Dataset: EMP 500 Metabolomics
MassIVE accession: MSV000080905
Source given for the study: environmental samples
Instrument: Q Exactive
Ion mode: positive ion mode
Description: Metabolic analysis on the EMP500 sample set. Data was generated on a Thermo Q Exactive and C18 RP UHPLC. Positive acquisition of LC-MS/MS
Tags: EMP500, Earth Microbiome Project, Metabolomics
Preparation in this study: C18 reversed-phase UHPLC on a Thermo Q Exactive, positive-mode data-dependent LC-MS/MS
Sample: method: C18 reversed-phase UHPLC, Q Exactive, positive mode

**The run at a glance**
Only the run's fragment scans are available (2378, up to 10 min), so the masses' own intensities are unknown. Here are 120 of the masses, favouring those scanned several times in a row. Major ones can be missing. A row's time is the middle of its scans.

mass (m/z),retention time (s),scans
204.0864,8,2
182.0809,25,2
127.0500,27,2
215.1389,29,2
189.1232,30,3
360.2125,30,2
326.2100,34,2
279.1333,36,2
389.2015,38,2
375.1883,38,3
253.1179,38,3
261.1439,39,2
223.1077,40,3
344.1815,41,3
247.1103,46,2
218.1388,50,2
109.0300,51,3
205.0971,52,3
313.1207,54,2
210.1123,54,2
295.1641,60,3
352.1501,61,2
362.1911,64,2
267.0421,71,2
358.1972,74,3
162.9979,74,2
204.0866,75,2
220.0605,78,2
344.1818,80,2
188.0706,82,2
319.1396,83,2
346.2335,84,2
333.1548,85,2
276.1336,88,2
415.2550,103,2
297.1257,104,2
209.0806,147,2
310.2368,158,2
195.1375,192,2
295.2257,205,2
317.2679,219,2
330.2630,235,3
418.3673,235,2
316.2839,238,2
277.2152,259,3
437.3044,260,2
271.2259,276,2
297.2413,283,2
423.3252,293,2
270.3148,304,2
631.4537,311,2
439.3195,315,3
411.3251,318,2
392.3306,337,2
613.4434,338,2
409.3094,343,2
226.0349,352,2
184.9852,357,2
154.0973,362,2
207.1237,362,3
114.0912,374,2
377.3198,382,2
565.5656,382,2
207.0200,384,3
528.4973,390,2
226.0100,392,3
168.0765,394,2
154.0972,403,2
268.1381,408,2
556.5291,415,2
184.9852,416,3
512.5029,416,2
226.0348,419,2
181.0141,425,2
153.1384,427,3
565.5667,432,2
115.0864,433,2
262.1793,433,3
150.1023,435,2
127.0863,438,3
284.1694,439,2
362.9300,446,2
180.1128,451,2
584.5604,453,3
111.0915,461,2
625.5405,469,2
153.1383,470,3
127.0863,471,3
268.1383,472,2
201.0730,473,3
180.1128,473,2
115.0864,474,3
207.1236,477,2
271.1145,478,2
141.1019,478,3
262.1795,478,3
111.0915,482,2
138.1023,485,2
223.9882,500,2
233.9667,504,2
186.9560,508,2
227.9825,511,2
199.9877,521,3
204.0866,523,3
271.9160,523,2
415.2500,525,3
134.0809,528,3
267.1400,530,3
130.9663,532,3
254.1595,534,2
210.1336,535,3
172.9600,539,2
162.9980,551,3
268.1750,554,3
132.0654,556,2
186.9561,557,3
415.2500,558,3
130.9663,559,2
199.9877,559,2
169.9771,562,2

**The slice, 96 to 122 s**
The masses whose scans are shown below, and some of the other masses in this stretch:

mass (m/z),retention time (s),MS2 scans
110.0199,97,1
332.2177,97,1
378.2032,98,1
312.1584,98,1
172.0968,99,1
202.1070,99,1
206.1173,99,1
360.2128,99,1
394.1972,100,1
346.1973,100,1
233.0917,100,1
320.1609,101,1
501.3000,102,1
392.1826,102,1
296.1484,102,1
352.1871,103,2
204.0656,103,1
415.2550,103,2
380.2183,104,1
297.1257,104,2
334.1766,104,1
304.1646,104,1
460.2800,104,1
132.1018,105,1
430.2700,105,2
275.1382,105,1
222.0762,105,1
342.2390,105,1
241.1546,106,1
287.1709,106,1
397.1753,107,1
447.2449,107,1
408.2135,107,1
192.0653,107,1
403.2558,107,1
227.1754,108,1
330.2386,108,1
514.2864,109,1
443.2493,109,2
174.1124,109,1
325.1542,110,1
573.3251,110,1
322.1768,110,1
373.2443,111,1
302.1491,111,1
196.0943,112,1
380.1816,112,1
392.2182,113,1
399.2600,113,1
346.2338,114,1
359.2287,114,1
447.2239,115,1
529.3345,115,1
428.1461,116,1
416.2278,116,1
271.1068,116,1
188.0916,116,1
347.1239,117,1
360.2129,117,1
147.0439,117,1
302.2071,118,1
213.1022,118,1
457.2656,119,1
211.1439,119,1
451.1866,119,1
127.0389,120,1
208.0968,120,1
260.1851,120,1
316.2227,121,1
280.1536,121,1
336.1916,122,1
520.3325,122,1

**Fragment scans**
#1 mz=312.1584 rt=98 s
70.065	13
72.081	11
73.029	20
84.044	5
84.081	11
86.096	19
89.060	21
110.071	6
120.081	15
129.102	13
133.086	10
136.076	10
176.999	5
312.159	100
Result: Best ion formula, uncertain: C19H22NO3+. Confidence 0.54.
Annotated peaks: 70.065: C4H8N+; 72.081: C4H10N+; 73.029: C3H5O2+; 84.044: C4H6NO+; 84.081: C5H10N+; 86.096: C5H12N+; 120.081: C8H10N+; 136.076: C8H10NO+; 312.159: C19H22NO3+ (precursor)

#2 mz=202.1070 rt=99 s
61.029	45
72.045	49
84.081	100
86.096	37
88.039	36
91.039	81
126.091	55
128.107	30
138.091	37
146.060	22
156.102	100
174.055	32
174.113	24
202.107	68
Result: Composition C9H16NO4+; not identified further. Confidence 0.97.
Annotated peaks: 61.029: C2H5O2+; 72.045: C3H6NO+; 84.081: C5H10N+; 86.096: C5H12N+; 88.039: C3H6NO2+; 91.039: C3H7O3+; 126.091: C7H12NO+ (C2H4O3 lost); 128.107: C7H14NO+ (C2H2O3 lost); 138.091: C8H12NO+ (CH2O2 + H2O lost); 156.102: C8H14NO2+ (CH2O2 lost); 174.113: C8H16NO3+ (CO lost); 202.107: C9H16NO4+ (precursor)

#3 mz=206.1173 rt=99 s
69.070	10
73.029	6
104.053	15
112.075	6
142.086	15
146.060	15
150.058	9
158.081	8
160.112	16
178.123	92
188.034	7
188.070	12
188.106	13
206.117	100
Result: Composition C12H16NO2+; not identified further. Confidence 0.96.
Annotated peaks: 69.070: C5H9+; 73.029: C3H5O2+; 112.075: C6H10NO+ (C6H6O lost); 142.086: C7H12NO2+ (C5H4 lost); 146.060: C9H8NO+ (C3H8O lost); 160.112: C11H14N+ (CH2O2 lost); 178.123: C11H16NO+ (CO lost); 206.117: C12H16NO2+ (precursor)

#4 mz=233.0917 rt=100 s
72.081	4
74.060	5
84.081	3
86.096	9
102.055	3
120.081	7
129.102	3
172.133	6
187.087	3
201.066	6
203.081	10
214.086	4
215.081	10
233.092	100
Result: Ion C12H13N2O3+, likely [M+H]+ of C12H12N2O3; structure open. Confidence 0.76.
Annotated peaks: 74.060: C3H8NO+; 102.055: C4H8NO2+; 120.081: C8H10N+; 187.087: C11H11N2O+ (CH2O2 lost); 201.066: C11H9N2O2+ (CH4O lost); 203.081: C11H11N2O2+ (CH2O lost); 215.081: C12H11N2O2+ (H2O lost); 233.092: C12H13N2O3+ (precursor)
Candidates for C12H12N2O3 [M+H]+, with the chance of each: O=C1NC(CO)C(=O)NC1=Cc1ccccc1 (in silico) 0.13; O=c1[nH]c2cc(CO)cnc2c2c1COCC2 0.04; nalidixic acid, CCn1cc(C(=O)O)c(=O)c2ccc(C)nc21 0.04; none of these 0.79

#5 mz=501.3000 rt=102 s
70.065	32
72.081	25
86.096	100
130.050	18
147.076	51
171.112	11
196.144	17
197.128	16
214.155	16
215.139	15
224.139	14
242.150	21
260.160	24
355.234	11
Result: Ion C22H41N6O7+, likely [M+H]+ of C22H40N6O7; structure open. Confidence 0.94. Likely class: Polypeptides.
Annotated peaks: 70.065: C4H8N+; 72.081: C4H10N+; 86.096: C5H12N+; 130.050: C5H8NO3+; 147.076: C5H11N2O3+; 171.112: C8H15N2O2+; 196.144: C10H18N3O+; 197.128: C10H17N2O2+; 214.155: C10H20N3O2+; 215.139: C10H19N2O3+; 224.139: C11H18N3O2+; 242.150: C11H20N3O3+; 260.160: C11H22N3O4+; 355.234: C17H31N4O4+
Candidates for C22H40N6O7 [M+H]+, with the chance of each: CC(C)CC(NC(=O)C(N)CCC(N)=O)C(=O)NC(CC(C)C)C(=O)NC(CCC(N)=O)C(=O)O (in silico) 0.11; CCC(C)C(NC(=O)C(N)CCC(N)=O)C(=O)NC(CC(C)C)C(=O)NC(CCC(N)=O)C(=O)O (in silico) 0.04; none of these 0.85

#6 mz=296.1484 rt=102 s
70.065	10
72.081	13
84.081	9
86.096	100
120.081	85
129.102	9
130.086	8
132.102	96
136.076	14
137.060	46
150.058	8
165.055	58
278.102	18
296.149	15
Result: Ion C15H22NO5+, likely [M+H]+ of C15H21NO5; structure open. Confidence 0.97. Likely class: Carboxylic acids and derivatives.
Annotated peaks: 70.065: C4H8N+; 72.081: C4H10N+; 84.081: C5H10N+; 86.096: C5H12N+; 120.081: C8H10N+; 130.086: C6H12NO2+; 132.102: C6H14NO2+; 136.076: C8H10NO+; 137.060: C8H9O2+; 165.055: C9H9O3+; 296.149: C15H22NO5+ (precursor)

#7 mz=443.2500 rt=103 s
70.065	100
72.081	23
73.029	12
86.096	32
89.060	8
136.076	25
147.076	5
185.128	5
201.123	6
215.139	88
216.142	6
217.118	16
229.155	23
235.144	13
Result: Ion C20H35N4O7+, likely [M+H]+ of C20H34N4O7; structure open. Confidence 0.97.
Annotated peaks: 70.065: C4H8N+; 72.081: C4H10N+; 73.029: C3H5O2+; 86.096: C5H12N+; 89.060: C4H9O2+; 136.076: C8H10NO+; 147.076: C5H11N2O3+; 185.128: C9H17N2O2+; 201.123: C9H17N2O3+; 215.139: C10H19N2O3+; 217.118: C9H17N2O4+; 229.155: C11H21N2O3+; 235.144: C13H19N2O2+

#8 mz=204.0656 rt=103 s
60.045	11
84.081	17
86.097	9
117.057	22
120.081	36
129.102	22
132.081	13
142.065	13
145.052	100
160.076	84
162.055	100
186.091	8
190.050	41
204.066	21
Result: Composition C11H10NO3+; not identified further. Confidence 1.00.
Annotated peaks: 117.057: C8H7N+•; 120.081: C8H10N+ (C3O3 lost); 132.081: C9H10N+ (C2O3 lost); 142.065: C10H8N+ (CH2O3 lost); 145.052: C9H7NO+•; 160.076: C10H10NO+ (CO2 lost); 162.055: C9H8NO2+ (C2H2O lost); 190.050: C10H8NO3+ (CH2 lost); 204.066: C11H10NO3+ (precursor)

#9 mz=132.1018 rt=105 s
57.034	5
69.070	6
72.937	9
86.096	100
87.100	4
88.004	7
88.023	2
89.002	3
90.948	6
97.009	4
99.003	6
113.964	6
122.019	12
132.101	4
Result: Ion C6H14NO2+, likely [M+H]+ of C6H13NO2; structure open. Confidence 0.97. Likely class: Carboxylic acids and derivatives.
Annotated peaks: 57.034: C3H5O+ (C3H9NO lost); 69.070: C5H9+ (CH5NO2 lost); 86.096: C5H12N+ (CH2O2 lost); 132.101: C6H14NO2+ (precursor)
Candidates for C6H13NO2 [M+H]+, with the chance of each: Leucine, CC(C)CC(N)C(=O)O 0.17; Isoleucine, CCC(C)C(N)C(=O)O 0.12; Norleucine, CCCCC(N)C(=O)O 0.05; none of these 0.66

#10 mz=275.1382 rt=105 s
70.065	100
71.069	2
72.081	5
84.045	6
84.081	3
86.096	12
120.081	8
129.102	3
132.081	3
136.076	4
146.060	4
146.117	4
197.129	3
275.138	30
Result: Composition C15H19N2O3+; not identified further. Confidence 1.00. Likely class: Carboxylic acids and derivatives.
Annotated peaks: 70.065: C4H8N+; 72.081: C4H10N+; 84.045: C4H6NO+; 86.096: C5H12N+; 120.081: C8H10N+; 146.060: C9H8NO+; 275.138: C15H19N2O3+ (precursor)

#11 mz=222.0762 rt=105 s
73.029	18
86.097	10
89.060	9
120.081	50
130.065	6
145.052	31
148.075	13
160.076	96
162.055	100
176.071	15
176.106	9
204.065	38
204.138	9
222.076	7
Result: Ion C11H12NO4+, likely [M+H]+ of C11H11NO4; structure open. Confidence 0.93.
Annotated peaks: 73.029: C3H5O2+; 120.081: C8H10N+; 130.065: C9H8N+ (C2H4O4 lost); 145.052: C9H7NO+•; 148.075: C9H10NO+ (C2H2O3 lost); 160.076: C10H10NO+ (CH2O3 lost); 162.055: C9H8NO2+ (C2H4O2 lost); 176.071: C10H10NO2+ (CH2O2 lost); 204.065: C11H10NO3+ (H2O lost); 222.076: C11H12NO4+ (precursor)

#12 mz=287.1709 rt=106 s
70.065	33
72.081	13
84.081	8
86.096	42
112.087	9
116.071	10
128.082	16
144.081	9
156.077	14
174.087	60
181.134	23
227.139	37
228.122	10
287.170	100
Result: Ion C12H23N4O4+, likely [M+H]+ of C12H22N4O4; structure open. Confidence 0.97. Likely class: Carboxylic acids and derivatives.
Annotated peaks: 70.065: C4H8N+; 72.081: C4H10N+; 84.081: C5H10N+; 86.096: C5H12N+; 112.087: C5H10N3+; 116.071: C5H10NO2+; 128.082: C5H10N3O+; 144.081: C10H10N+; 156.077: C6H10N3O2+; 174.087: C6H12N3O3+; 181.134: C10H17N2O+; 227.139: C11H19N2O3+ (CH4N2O lost); 228.122: C11H18NO4+ (CH5N3 lost); 287.170: C12H23N4O4+ (precursor)

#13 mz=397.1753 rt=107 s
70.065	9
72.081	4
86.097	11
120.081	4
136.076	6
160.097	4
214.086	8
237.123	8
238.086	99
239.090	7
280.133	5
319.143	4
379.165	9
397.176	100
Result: Ion C22H25N2O5+, likely [M+H]+ of C22H24N2O5; structure open. Confidence 0.82.
Annotated peaks: 70.065: C4H8N+; 72.081: C4H10N+; 86.097: C5H12N+; 120.081: C8H10N+; 136.076: C8H10NO+; 160.097: C7H14NO3+; 214.086: C13H12NO2+; 237.123: C12H17N2O3+; 238.086: C15H12NO2+; 280.133: C18H18NO2+; 319.143: C20H19N2O2+ (C2H6O3 lost); 379.165: C22H23N2O4+ (H2O lost); 397.176: C22H25N2O5+ (precursor)
Candidates for C22H24N2O5 [M+H]+, with the chance of each: COC(=O)C1(O)CC23C=CCN4CCC5(c6ccc7c(c6NC15CC2)OCO7)C43 0.06; COC(=O)C12CCC34CCCN5CC(C(=O)C3)C1(c1ccc3c(c1N2)OCO3)C54 0.05; CC1=C2NC3C4C(CC(=O)O)OCC=C5CN6CCC3(C2=CC(=O)C1=O)C6CC54 0.04; none of these 0.85

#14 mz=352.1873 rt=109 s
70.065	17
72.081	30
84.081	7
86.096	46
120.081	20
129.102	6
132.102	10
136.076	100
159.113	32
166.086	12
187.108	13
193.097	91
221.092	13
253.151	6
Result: Ion C17H26N3O5+, likely [M+H]+ of C17H25N3O5; structure open. Confidence 0.98.
Annotated peaks: 70.065: C4H8N+; 72.081: C4H10N+; 84.081: C5H10N+; 86.096: C5H12N+; 120.081: C8H10N+; 129.102: C6H13N2O+; 132.102: C6H14NO2+; 136.076: C8H10NO+; 159.113: C7H15N2O2+; 166.086: C9H12NO2+; 187.108: C8H15N2O3+; 193.097: C10H13N2O2+; 221.092: C11H13N2O3+
Candidates for C17H25N3O5 [M+H]+, with the chance of each: Gly-Tyr-Ile, CCC(C)C(NC(=O)C(Cc1ccc(O)cc1)NC(=O)CN)C(=O)O 0.12; Gly-Tyr-Leu, CC(C)CC(NC(=O)C(Cc1ccc(O)cc1)NC(=O)CN)C(=O)O 0.10; none of these 0.78

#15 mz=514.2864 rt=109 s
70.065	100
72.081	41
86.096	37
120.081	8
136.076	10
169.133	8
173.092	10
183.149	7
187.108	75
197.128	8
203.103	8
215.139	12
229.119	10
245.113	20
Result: Best ion formula, uncertain: C23H40N5O8+. Confidence 0.69.
Annotated peaks: 70.065: C4H8N+; 72.081: C4H10N+; 86.096: C5H12N+; 120.081: C8H10N+; 136.076: C8H10NO+; 169.133: C9H17N2O+; 173.092: C7H13N2O3+; 183.149: C10H19N2O+; 187.108: C8H15N2O3+; 197.128: C10H17N2O2+; 203.103: C8H15N2O4+; 215.139: C10H19N2O3+; 229.119: C10H17N2O4+; 245.113: C10H17N2O5+

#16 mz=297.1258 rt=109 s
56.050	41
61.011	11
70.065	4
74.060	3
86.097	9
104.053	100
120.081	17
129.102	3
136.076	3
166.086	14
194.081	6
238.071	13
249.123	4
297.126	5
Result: [M+H]+, C14H20N2O3S, CSCCC(N)C(=O)NC(Cc1ccccc1)C(=O)O, H-Met-Phe-OH [level 2]. Belongs to Organic acids and derivatives / Carboxylic acids and derivatives.
Annotated peaks: 56.050: C3H6N+; 61.011: C2H5S+; 70.065: C4H8N+; 74.060: C3H8NO+; 86.097: C5H12N+; 104.053: C4H10NS+ (*C(N)CCSC); 120.081: C8H10N+ phenylalanine immonium; 166.086: C9H12NO2+ (*NC(Cc1ccccc1)C(=O)O); 249.123: C13H17N2O3+ (CH4S lost); 297.126: C14H21N2O3S+ (precursor)

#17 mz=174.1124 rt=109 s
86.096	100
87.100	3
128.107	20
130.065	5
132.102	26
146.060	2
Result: Level 2: N-acetyl-l-leucine | C8H15NO3 | [M+H]+ | C(C(C)C)C(NC(C)=O)C(=O)O The spectrum does not separate it from N-Acetyl-D-allo-isoleucine (CCC(C)C(N=C(C)O)C(=O)O). (Organic acids and derivatives / Carboxylic acids and derivatives).
Annotated peaks: 86.096: C5H12N+ (C3H4O3 lost); 128.107: C7H14NO+ (CH2O2 lost); 132.102: C6H14NO2+ (C2H2O lost)

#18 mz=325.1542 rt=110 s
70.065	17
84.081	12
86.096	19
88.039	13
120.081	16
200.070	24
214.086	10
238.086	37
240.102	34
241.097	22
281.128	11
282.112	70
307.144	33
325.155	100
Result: Composition C19H21N2O3+; not identified further. Confidence 1.00.
Annotated peaks: 70.065: C4H8N+; 84.081: C5H10N+; 86.096: C5H12N+; 88.039: C3H6NO2+; 120.081: C8H10N+; 200.070: C12H10NO2+; 214.086: C13H12NO2+; 238.086: C15H12NO2+ (C4H9NO lost); 240.102: C15H14NO2+ (C4H7NO lost); 241.097: C14H13N2O2+ (C5H8O lost); 281.128: C17H17N2O2+ (C2H4O lost); 282.112: C17H16NO3+ (C2H5N lost); 307.144: C19H19N2O2+ (H2O lost); 325.155: C19H21N2O3+ (precursor)

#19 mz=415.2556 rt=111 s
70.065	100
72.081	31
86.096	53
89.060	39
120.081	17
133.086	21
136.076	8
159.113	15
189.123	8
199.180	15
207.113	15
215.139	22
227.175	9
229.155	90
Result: Ion C19H35N4O6+, likely [M+H]+ of C19H34N4O6; structure open. Confidence 0.91.
Annotated peaks: 70.065: C4H8N+; 72.081: C4H10N+; 86.096: C5H12N+; 89.060: C4H9O2+; 120.081: C8H10N+; 133.086: C6H13O3+; 136.076: C8H10NO+; 159.113: C7H15N2O2+; 189.123: C8H17N2O3+; 199.180: C11H23N2O+; 207.113: C11H15N2O2+; 215.139: C10H19N2O3+; 227.175: C12H23N2O2+; 229.155: C11H21N2O3+
Candidates for C19H34N4O6 [M+H]+, with the chance of each: CCC(C)C(NC(=O)C1CCCN1C(=O)C(NC(=O)C(N)CO)C(C)C)C(=O)O 0.11; none of these 0.89

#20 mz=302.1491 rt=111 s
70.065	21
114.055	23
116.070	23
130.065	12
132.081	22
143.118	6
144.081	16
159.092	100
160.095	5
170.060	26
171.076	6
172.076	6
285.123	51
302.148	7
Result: Level 3: C16H19N3O3 | [M+H]+ | trp-pro or isomer | NC(Cc1c[nH]c2ccccc12)C(=O)N1CCCC1C(=O)O. Class: Organic acids and derivatives / Carboxylic acids and derivatives.
Annotated peaks: 132.081: C9H10N+; 144.081: C10H10N+; 159.092: C10H11N2+; 170.060: C11H8NO+; 285.123: C16H17N2O3+ (NH3 lost); 302.148: C16H20N3O3+ (precursor)

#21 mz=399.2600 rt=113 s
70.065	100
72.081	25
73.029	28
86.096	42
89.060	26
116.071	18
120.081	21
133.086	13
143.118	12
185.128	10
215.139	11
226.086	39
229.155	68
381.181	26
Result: Ion C19H35N4O5+, likely [M+H]+ of C19H34N4O5; structure open. Confidence 0.93.
Annotated peaks: 70.065: C4H8N+; 72.081: C4H10N+; 73.029: C3H5O2+; 86.096: C5H12N+; 116.071: C5H10NO2+; 120.081: C8H10N+; 143.118: C7H15N2O+; 185.128: C9H17N2O2+; 215.139: C10H19N2O3+; 229.155: C11H21N2O3+
Candidates for C19H34N4O5 [M+H]+, with the chance of each: CCC(C)C(NC(=O)C1CCCN1C(=O)C(NC(=O)C(C)N)C(C)C)C(=O)O 0.13; CC(C)CC(NC(=O)C(C)NC(=O)C(N)C(C)C)C(=O)N1CCCC1C(=O)O (in silico) 0.03; none of these 0.84

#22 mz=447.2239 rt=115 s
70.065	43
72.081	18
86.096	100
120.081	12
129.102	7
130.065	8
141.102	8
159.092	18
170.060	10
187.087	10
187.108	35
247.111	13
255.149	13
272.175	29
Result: Tentatively CCC(C)C(N)C(=O)NC(Cc1c[nH]c2ccccc12)C(=O)NC(CCC(=O)O)C(=O)O or a related isomer (C22H30N4O6, [M+H]+). Confidence 0.52. Likely class: Polypeptides.
Annotated peaks: 70.065: C4H8N+; 72.081: C4H10N+; 86.096: C5H12N+; 120.081: C8H10N+; 129.102: C6H13N2O+; 130.065: C9H8N+; 141.102: C7H13N2O+; 159.092: C10H11N2+; 170.060: C11H8NO+; 187.087: C11H11N2O+; 187.108: C8H15N2O3+; 255.149: C16H19N2O+; 272.175: C16H22N3O+
Candidates for C22H30N4O6 [M+H]+, with the chance of each: CCC(C)C(N)C(=O)NC(Cc1c[nH]c2ccccc12)C(=O)NC(CCC(=O)O)C(=O)O 0.32; CC(C)CC(N)C(=O)NC(Cc1c[nH]c2ccccc12)C(=O)NC(CCC(=O)O)C(=O)O 0.05; none of these 0.63

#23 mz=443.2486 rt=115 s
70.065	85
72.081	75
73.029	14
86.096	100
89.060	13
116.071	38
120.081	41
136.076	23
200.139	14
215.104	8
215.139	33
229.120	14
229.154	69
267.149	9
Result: Ion C20H35N4O7+, likely [M+H]+ of C20H34N4O7; structure open. Confidence 0.98.
Annotated peaks: 70.065: C4H8N+; 72.081: C4H10N+; 73.029: C3H5O2+; 86.096: C5H12N+; 89.060: C4H9O2+; 116.071: C5H10NO2+; 120.081: C8H10N+; 136.076: C8H10NO+; 200.139: C9H18N3O2+; 215.139: C10H19N2O3+; 229.120: C13H15N3O+•; 229.154: C11H21N2O3+; 267.149: C17H19N2O+

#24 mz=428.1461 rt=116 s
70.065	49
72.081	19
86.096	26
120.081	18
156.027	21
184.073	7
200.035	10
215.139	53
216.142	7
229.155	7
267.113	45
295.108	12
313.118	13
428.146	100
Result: Low-mass fragments fit 120.081 C8H10N+, 86.096 C5H12N+, 72.081 C4H10N+, 70.065 C4H8N+. Often a marker: 120.081 (phenylalanine immonium), 70.065 (proline immonium); isomers are possible. Tentative formulas, best first: C18H26N3O7S+ 0.17. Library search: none.

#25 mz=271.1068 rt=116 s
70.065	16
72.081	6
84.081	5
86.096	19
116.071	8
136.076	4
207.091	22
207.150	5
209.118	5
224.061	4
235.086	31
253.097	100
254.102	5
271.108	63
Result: Ion C15H15N2O3+, likely [M+H]+ of C15H14N2O3; structure open. Confidence 0.77.
Annotated peaks: 70.065: C4H8N+; 84.081: C5H10N+; 116.071: C5H10NO2+; 136.076: C8H10NO+; 207.091: C14H11N2+ (CH2O2 + H2O lost); 235.086: C15H11N2O+ (2 H2O lost); 253.097: C15H13N2O2+ (H2O lost); 271.108: C15H15N2O3+ (precursor)

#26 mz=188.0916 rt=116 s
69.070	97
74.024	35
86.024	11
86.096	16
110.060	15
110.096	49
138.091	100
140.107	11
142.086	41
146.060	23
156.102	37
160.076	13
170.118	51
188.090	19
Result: Ion C8H14NO4+, likely [M+H]+ of C8H13NO4; structure open. Confidence 0.81.
Annotated peaks: 69.070: C5H9+; 74.024: C2H4NO2+; 86.024: C3H4NO2+; 86.096: C5H12N+; 110.060: C6H8NO+ (C2H6O3 lost); 110.096: C7H12N+ (CH2O4 lost); 142.086: C7H12NO2+ (CH2O2 lost); 188.090: C8H14NO4+ (precursor)

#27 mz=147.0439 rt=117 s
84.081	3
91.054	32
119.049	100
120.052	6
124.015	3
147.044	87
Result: Composition C9H7O2+; not identified further. Confidence 1.00.
Annotated peaks: 91.054: C7H7+ (C2O2 lost); 119.049: C8H7O+ (CO lost); 147.044: C9H7O2+ (precursor)

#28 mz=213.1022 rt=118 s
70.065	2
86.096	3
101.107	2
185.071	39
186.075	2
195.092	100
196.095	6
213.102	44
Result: Ion C13H13N2O+, likely [M+H]+ of C13H12N2O; structure open. Confidence 0.97.
Annotated peaks: 185.071: C11H9N2O+ (C2H4 lost); 195.092: C13H11N2+ (H2O lost); 213.102: C13H13N2O+ (precursor)
Candidates for C13H12N2O [M+H]+, with the chance of each: Cordysinin C, CC(O)c1nccc2c1[nH]c1ccccc12 0.14; 2-(9H-beta-Carbolin-1-yl)ethanol, OCCc1nccc2c1[nH]c1ccccc12 0.06; 1-(1H-perimidin-2-yl)ethanol, CC(O)C1=Nc2cccc3cccc(c23)N1 0.04; 1-(9H-pyrido[3,4-b]indol-3-yl)ethanol, CC(O)c1cc2c(cn1)[nH]c1ccccc12 0.03; none of these 0.73

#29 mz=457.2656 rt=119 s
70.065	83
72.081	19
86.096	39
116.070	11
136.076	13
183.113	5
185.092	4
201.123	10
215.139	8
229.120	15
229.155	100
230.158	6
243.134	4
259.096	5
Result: Ion C21H37N4O7+, likely [M+H]+ of C21H36N4O7; structure open. Confidence 0.97. Likely class: Polypeptides.
Annotated peaks: 70.065: C4H8N+; 72.081: C4H10N+; 86.096: C5H12N+; 116.070: C5H10NO2+; 136.076: C8H10NO+; 183.113: C9H15N2O2+; 185.092: C8H13N2O3+; 201.123: C9H17N2O3+; 215.139: C10H19N2O3+; 229.120: C13H15N3O+•; 229.155: C11H21N2O3+; 243.134: C11H19N2O4+

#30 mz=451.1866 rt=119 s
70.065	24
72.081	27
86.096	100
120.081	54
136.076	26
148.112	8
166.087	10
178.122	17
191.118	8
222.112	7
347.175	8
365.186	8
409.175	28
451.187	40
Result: Mass differences fit C2H2O to 409.175. Low-mass fragments fit 148.112 C10H14N+, 120.081 C8H10N+, 86.096 C5H12N+, 72.081 C4H10N+, 70.065 C4H8N+. Often a marker: 120.081 (phenylalanine immonium), 86.096 (leucine or isoleucine immonium), 70.065 (proline immonium); isomers are possible. Tentative formulas, best first: C25H27N2O6+ 0.15. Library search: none.

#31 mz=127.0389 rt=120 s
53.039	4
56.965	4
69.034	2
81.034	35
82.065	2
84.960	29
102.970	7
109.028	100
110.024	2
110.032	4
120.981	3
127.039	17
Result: Composition C6H7O3+; not identified further. Confidence 1.00.
Annotated peaks: 81.034: C5H5O+ (CH2O2 lost); 109.028: C6H5O2+ (H2O lost); 127.039: C6H7O3+ (precursor)

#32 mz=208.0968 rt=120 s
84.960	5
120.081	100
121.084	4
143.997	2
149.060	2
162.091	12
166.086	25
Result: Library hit: N-acetylphenylalanine; C11H13NO3; [M+H]+; CC(=O)NC(Cc1ccccc1)C(=O)O. Belongs to Organic acids and derivatives / Carboxylic acids and derivatives.
Annotated peaks: 120.081: C8H10N+ phenylalanine immonium; 149.060: C9H9O2+ (*C(Cc1ccccc1)C(=O)O); 162.091: C10H12NO+ (CH2O2 lost); 166.086: C9H12NO2+ (C2H2O lost)

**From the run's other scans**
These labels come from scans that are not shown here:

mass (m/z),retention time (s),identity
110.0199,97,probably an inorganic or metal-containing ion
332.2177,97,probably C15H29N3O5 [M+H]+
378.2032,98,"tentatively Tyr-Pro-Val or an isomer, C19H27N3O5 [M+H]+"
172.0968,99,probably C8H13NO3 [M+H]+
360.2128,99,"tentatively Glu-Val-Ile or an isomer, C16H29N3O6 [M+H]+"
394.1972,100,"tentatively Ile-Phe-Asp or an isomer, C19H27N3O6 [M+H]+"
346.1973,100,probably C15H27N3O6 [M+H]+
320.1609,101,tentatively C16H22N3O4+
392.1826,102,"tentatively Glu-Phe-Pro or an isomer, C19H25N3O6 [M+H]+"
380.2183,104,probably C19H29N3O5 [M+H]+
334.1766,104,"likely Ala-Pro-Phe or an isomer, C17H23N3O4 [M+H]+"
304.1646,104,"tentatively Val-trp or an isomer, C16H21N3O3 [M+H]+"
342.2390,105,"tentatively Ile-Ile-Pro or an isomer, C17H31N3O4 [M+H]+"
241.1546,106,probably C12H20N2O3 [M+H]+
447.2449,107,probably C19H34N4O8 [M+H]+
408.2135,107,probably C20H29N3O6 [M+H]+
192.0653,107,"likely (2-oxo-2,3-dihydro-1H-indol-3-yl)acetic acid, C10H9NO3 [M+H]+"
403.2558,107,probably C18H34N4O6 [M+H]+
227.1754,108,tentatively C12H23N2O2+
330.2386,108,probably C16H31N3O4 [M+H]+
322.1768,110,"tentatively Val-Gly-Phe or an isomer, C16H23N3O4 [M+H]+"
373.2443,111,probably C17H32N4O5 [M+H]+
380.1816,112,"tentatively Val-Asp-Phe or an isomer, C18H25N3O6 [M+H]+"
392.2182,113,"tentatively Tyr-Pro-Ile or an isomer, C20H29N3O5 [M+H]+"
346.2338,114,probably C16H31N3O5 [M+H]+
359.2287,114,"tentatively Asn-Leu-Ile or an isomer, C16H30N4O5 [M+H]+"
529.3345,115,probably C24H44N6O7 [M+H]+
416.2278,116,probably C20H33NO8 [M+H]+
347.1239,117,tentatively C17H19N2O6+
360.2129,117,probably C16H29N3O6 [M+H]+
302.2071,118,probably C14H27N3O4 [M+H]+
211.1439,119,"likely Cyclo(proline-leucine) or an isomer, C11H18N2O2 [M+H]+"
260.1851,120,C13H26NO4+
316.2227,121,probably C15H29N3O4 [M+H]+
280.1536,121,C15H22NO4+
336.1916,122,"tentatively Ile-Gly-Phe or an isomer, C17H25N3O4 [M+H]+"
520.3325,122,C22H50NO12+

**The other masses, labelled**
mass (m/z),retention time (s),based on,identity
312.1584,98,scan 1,tentatively C19H22NO3+
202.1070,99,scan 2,C9H16NO4+
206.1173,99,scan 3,C12H16NO2+
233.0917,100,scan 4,probably C12H12N2O3 [M+H]+
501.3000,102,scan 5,probably C22H40N6O7 [M+H]+
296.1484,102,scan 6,probably C15H21NO5 [M+H]+
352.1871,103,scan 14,probably C17H25N3O5 [M+H]+
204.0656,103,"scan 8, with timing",probably [M+H-H2O]+ of the molecule that gives 222.0762 (C11H11NO4)
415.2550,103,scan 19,probably C19H34N4O6 [M+H]+
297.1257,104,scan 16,"putatively H-Met-Phe-OH, C14H20N2O3S [M+H]+"
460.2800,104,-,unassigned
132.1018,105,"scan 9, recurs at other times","probably C6H13NO2 [M+H]+ (perhaps background, or a peak's tail)"
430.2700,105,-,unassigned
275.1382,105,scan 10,C15H19N2O3+
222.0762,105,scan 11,probably C11H11NO4 [M+H]+
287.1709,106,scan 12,probably C12H22N4O4 [M+H]+
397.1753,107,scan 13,probably C22H24N2O5 [M+H]+
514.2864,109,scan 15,tentatively C23H40N5O8+
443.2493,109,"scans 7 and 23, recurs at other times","probably C20H34N4O7 [M+H]+ (perhaps background, or a peak's tail)"
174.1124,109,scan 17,"putatively N-acetyl-l-leucine or an isomer, C8H15NO3 [M+H]+"
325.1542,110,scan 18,C19H21N2O3+
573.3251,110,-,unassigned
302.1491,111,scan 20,"tentatively trp-pro or an isomer, C16H19N3O3 [M+H]+"
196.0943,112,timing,probably [M+Na]+ of the molecule that gives 174.1124 (putatively N-acetyl-l-leucine or an isomer)
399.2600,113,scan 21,probably C19H34N4O5 [M+H]+
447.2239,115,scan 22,"tentatively CCC(C)C(N)C(=O)NC(Cc1c[nH]c2ccccc12)C(=O)NC(CCC(=O)O)C(=O)O or an isomer, C22H30N4O6 [M+H]+"
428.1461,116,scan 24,unassigned
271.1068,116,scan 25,probably C15H14N2O3 [M+H]+
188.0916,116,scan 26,probably C8H13NO4 [M+H]+
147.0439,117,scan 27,C9H7O2+
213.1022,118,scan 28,probably C13H12N2O [M+H]+
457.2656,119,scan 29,probably C21H36N4O7 [M+H]+
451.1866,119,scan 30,unassigned
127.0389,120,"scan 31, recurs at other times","C6H7O3+ (perhaps background, or a peak's tail)"
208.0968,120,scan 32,"putatively N-acetylphenylalanine, C11H13NO3 [M+H]+"

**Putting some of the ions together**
- At 105 s, 2 masses probably come from one molecule, C11H11NO4: 222.0762 [M+H]+ and 204.0656 [M+H-H2O]+.
- At 109 s, 2 masses probably come from one molecule, putatively N-acetyl-l-leucine or an isomer (C8H15NO3): 174.1124 [M+H]+ and 196.0943 [M+Na]+.